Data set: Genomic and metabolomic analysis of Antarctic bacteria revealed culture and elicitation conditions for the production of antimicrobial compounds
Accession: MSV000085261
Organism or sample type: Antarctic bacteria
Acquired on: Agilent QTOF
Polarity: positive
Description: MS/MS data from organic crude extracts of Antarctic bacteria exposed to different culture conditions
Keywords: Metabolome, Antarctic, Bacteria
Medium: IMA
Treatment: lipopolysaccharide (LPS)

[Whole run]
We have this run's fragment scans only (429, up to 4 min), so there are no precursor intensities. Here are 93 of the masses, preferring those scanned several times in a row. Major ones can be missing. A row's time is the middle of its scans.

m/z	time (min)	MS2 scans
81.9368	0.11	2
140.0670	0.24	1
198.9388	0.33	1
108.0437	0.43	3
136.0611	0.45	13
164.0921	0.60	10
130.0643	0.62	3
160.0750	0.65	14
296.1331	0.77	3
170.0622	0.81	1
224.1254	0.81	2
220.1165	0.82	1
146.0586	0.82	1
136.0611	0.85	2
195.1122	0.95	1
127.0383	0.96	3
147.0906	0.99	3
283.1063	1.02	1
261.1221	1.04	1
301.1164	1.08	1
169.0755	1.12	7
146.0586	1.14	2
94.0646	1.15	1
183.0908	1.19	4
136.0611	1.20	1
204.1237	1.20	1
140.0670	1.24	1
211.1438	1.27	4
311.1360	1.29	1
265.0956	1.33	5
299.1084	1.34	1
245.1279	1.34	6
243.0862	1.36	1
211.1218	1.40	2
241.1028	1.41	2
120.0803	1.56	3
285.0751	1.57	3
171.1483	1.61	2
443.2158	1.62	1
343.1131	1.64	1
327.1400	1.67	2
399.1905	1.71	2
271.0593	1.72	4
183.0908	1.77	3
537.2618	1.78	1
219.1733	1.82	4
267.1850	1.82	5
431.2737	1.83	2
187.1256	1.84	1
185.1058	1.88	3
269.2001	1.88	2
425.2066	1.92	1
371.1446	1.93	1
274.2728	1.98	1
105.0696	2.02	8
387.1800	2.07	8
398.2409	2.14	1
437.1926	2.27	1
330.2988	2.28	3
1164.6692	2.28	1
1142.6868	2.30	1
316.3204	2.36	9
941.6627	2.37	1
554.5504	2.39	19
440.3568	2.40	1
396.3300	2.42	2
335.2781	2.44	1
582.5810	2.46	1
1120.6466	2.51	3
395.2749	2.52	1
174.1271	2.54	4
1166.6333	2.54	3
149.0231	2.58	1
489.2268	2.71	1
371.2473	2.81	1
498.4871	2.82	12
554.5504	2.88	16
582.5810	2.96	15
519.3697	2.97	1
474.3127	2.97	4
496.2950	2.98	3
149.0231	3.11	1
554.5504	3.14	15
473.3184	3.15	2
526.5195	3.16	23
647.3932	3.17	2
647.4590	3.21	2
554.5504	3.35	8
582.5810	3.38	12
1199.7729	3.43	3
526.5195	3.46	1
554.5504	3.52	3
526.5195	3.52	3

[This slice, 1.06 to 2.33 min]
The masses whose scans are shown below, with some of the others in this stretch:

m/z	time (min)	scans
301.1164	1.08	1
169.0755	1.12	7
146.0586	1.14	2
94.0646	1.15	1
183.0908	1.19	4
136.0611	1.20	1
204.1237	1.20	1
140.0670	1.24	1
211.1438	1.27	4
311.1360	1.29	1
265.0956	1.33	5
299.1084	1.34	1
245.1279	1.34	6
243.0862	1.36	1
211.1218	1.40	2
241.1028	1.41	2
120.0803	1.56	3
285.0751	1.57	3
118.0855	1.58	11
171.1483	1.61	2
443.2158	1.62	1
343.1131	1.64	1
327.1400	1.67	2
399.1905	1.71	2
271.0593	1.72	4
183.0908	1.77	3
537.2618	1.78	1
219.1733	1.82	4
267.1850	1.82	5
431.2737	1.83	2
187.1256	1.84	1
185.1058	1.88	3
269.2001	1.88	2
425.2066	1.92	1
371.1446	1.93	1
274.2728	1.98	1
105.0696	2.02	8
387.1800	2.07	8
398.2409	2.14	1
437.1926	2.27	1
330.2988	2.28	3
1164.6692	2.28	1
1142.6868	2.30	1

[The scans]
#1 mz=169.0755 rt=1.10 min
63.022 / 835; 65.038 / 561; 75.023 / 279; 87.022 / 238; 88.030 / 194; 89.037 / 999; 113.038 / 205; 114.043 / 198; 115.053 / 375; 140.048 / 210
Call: Composition C11H9N2+; not identified further. Estimated probability 1.00.
Peak formulas, by exact mass:
  63.022 = C5H3+
  65.038 = C5H5+
  89.037 = C7H5+ (C4H4N2 lost)
  113.038 = C9H5+ (C2H4N2 lost)
  115.053 = C9H7+ (C2H2N2 lost)
  140.048 = C10H6N+ (CH3N lost)

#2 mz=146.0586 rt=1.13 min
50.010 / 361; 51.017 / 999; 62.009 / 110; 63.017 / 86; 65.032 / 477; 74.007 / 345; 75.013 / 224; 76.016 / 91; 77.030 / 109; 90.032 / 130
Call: Composition C9H8NO+; not identified further. Much of the strong signal is not assigned to this ion.

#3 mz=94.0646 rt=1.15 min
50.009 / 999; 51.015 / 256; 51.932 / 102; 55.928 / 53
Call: Best ion formula, uncertain: C6H8N+. This scan alone may not settle the call. Much of the strong signal is not assigned to this ion.

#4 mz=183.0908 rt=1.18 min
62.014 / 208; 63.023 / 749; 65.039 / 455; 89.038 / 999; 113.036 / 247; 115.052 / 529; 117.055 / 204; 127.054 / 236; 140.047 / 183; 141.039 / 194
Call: Tentatively Harman, Cc1nccc2c1[nH]c1ccccc12 (C12H10N2, [M+H]+). Estimated probability 0.52.
Peak formulas, by exact mass:
  63.023 = C5H3+
  65.039 = C5H5+
  89.038 = C7H5+ (C5H6N2 lost)
  115.052 = C9H7+ (C3H4N2 lost)
  127.054 = C10H7+ (C2H4N2 lost)
Chance of each structure for C12H10N2 [M+H]+:
  52% Harman, Cc1nccc2c1[nH]c1ccccc12
  3% Marinoquinoline A, Cc1nc2ccccc2c2cc[nH]c12
  45% none of these

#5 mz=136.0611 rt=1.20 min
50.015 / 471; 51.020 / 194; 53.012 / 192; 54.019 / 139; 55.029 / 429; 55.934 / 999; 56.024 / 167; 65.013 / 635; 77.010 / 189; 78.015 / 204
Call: Composition C5H6N5+; not identified further. Estimated probability 1.00.
Peak formulas, by exact mass:
  53.012 = C2HN2+ (C3H5N3 lost)
  55.029 = C2H3N2+ (C3H3N3 lost)
  65.013 = C3HN2+ (C2H5N3 lost)

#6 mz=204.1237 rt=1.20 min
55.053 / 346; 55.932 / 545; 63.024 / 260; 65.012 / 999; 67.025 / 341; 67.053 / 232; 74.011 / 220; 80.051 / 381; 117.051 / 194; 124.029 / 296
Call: Tentatively 3-(3-methylbut-2-enyl)-9H-purin-6-imine, CC(C)=CCn1cnc(=N)c2nc[nH]c21 (C10H13N5, [M+H]+). Estimated probability 0.68.
Peak formulas, by exact mass:
  55.053 = C4H7+
  63.024 = C5H3+
  65.012 = C3HN2+
  67.053 = C5H7+
  80.051 = C5H6N+
Chance of each structure for C10H13N5 [M+H]+:
  68% 3-(3-methylbut-2-enyl)-9H-purin-6-imine, CC(C)=CCn1cnc(=N)c2nc[nH]c21
  32% none of these

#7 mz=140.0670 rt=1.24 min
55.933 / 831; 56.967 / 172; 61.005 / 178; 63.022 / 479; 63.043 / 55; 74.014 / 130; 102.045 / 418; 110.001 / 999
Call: Composition C5H11NNaO2+; not identified further. This ion alone may not settle the call. Much of the strong signal is not assigned to this ion.

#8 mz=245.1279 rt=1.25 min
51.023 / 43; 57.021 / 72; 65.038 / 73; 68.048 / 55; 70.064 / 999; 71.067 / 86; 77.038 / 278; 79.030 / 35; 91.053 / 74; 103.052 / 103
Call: [M+H]+ of C14H16N2O2; a weak lead is cyclo(L-Phe-D-Pro), O=C1NC(Cc2ccccc2)C(=O)N2CCCC12 or something close to it. Estimated probability 0.70.
Peak formulas, by exact mass:
  51.023 = C4H3+
  65.038 = C5H5+
  68.048 = C4H6N+
  70.064 = C4H8N+
  77.038 = C6H5+
  91.053 = C7H7+

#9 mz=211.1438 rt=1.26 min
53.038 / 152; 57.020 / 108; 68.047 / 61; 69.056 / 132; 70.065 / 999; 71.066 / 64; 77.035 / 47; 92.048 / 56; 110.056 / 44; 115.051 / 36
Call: [M+H]+ of C11H18N2O2; a weak lead is Cyclo(proline-leucine), CC(C)CC1NC(=O)C2CCCN2C1=O or something close to it. Estimated probability 0.56. Class: Carboxylic acids and derivatives.
Peak formulas, by exact mass:
  53.038 = C4H5+
  70.065 = C4H8N+
  92.048 = C6H6N+

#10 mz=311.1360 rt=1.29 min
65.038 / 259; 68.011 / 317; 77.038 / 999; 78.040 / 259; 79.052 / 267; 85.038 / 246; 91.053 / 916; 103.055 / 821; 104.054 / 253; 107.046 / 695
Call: C18H19N2O3+; most likely C18H18N2O3 as [M+H]+. No structure assigned. Estimated probability 0.94. Class: Carboxylic acids and derivatives.
Peak formulas, by exact mass:
  65.038 = C5H5+
  77.038 = C6H5+
  85.038 = C3H5N2O+
  91.053 = C7H7+
  103.055 = C8H7+
Chance of each structure for C18H18N2O3 [M+H]+:
  33% cyclo(L-Tyr-Phe), O=C1NC(Cc2ccc(O)cc2)C(=O)NC1Cc1ccccc1
  67% none of these

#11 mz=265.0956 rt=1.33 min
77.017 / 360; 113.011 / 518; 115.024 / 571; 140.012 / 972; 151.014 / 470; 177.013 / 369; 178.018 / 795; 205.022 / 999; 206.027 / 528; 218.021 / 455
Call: Best ion formula, uncertain: C16H13N2O2+. This scan alone may not settle the call. Much of the strong signal is not assigned to this ion.

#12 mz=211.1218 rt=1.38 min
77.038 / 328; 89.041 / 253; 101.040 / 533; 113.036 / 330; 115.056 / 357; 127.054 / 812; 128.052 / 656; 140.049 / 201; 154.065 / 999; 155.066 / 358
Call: Best ion formula, uncertain: C14H15N2+. This scan alone may not settle the call.

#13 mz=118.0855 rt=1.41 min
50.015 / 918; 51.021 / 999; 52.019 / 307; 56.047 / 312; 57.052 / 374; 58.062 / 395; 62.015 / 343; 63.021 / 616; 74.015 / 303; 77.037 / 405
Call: Composition C5H12NO2+; not identified further. This scan alone may not settle the call. Much of the strong signal is not assigned to this ion.

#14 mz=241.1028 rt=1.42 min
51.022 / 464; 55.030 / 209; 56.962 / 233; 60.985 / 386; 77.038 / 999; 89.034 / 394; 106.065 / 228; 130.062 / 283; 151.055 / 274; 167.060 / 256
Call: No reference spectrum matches. Formula: undetermined. Fragments with one fitting formula: 106.065 C7H8N+, 55.030 C2H3N2+.

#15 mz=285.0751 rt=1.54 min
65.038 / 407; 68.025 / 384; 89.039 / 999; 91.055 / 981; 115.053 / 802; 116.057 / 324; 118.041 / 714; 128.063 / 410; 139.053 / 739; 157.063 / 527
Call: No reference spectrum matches. Formula: undetermined. Fragments with one fitting formula: 91.055 C7H7+, 89.039 C7H5+.

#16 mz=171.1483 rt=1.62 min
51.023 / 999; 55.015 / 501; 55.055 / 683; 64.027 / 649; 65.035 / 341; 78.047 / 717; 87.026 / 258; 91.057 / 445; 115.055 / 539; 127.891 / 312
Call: Composition C9H19N2O+; not identified further. This scan alone may not settle the call. Much of the strong signal is not assigned to this ion.

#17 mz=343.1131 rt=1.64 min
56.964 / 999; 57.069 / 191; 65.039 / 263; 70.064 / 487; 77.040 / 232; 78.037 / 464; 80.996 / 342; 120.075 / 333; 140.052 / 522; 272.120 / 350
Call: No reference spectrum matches. Formula: undetermined. Fragments with one fitting formula: 70.064 C4H8N+, 65.039 C5H5+, 57.069 C4H9+.

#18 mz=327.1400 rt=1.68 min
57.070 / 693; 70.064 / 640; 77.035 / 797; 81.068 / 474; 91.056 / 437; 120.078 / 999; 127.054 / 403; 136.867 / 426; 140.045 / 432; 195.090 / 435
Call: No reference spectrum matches. Formula: undetermined. Fragments with one fitting formula: 70.064 C4H8N+, 57.070 C4H9+.

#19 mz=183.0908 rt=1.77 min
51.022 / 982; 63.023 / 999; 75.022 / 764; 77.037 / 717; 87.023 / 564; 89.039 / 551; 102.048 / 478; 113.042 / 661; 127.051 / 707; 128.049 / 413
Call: C12H11N2+; most likely C12H10N2 as [M+H]+. No structure assigned. This scan alone may not settle the call. Estimated probability 0.92.
Peak formulas, by exact mass:
  51.022 = C4H3+
  63.023 = C5H3+
  77.037 = C6H5+
  89.039 = C7H5+ (C5H6N2 lost)
  128.049 = C9H6N+ (C3H5N lost)
Chance of each structure for C12H10N2 [M+H]+:
  20% 5,10-dihydrophenazine, c1ccc2c(c1)Nc1ccccc1N2
  80% none of these

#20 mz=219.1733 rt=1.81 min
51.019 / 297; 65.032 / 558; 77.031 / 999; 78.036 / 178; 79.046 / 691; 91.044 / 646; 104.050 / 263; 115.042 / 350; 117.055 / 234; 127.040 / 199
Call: Best ion formula, uncertain: C15H23O+. This scan alone may not settle the call. Much of the strong signal is not assigned to this ion.

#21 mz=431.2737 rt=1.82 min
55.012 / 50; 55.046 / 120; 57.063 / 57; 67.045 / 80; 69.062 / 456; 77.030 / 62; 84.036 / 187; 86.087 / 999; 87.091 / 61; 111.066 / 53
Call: Composition C21H39N2O7+; not identified further. This scan alone may not settle the call. Much of the strong signal is not assigned to this ion.

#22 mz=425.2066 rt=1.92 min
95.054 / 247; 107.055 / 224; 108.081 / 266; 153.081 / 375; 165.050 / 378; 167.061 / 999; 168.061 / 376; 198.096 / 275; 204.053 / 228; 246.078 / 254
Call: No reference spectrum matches. Formula: undetermined. Fragments with one fitting formula: 108.081 C7H10N+.

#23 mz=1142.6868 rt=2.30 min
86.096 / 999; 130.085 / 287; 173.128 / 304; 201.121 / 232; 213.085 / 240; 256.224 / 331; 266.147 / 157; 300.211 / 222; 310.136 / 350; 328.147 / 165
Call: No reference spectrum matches. Formula: undetermined. Fragments with one fitting formula: 86.096 C5H12N+.

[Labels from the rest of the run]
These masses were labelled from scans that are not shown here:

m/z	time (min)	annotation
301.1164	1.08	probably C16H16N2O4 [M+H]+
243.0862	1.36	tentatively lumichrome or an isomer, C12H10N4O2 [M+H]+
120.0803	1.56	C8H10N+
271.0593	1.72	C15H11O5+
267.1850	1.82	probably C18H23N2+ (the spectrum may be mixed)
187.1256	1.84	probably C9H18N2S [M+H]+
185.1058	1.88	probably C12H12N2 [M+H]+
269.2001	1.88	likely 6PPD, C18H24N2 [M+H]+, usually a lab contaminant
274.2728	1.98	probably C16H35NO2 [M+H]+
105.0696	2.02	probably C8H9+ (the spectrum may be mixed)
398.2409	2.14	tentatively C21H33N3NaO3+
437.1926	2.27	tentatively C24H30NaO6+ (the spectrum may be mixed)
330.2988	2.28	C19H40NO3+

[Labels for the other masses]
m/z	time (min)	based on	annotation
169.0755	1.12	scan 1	C11H9N2+
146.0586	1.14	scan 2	probably C9H8NO+ (the spectrum may be mixed)
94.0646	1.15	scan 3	tentatively C6H8N+ (the spectrum may be mixed)
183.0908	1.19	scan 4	tentatively Harman, C12H10N2 [M+H]+
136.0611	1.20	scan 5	C5H6N5+
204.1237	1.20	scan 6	tentatively 3-(3-methylbut-2-enyl)-9H-purin-6-imine, C10H13N5 [M+H]+
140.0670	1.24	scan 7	probably C5H11NNaO2+ (the spectrum may be mixed)
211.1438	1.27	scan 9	tentatively Cyclo(proline-leucine) or an isomer, C11H18N2O2 [M+H]+
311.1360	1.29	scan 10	probably C18H18N2O3 [M+H]+
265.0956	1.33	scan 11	tentatively C16H13N2O2+ (the spectrum may be mixed)
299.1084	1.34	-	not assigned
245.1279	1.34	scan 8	tentatively cyclo(L-Phe-D-Pro) or an isomer, C14H16N2O2 [M+H]+
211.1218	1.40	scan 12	tentatively C14H15N2+
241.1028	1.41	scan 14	not assigned
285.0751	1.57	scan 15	not assigned
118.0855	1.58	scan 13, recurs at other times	probably C5H12NO2+ (the spectrum may be mixed) (perhaps background, or a peak's tail)
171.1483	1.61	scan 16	probably C9H19N2O+ (the spectrum may be mixed)
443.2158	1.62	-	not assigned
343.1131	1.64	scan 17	not assigned
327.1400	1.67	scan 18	not assigned
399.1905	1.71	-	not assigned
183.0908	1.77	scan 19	probably C12H10N2 [M+H]+
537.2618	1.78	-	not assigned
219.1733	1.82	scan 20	tentatively C15H23O+ (the spectrum may be mixed)
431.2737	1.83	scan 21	probably C21H39N2O7+ (the spectrum may be mixed)
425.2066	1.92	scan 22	not assigned
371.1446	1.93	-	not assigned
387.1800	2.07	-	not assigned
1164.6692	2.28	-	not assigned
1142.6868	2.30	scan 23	not assigned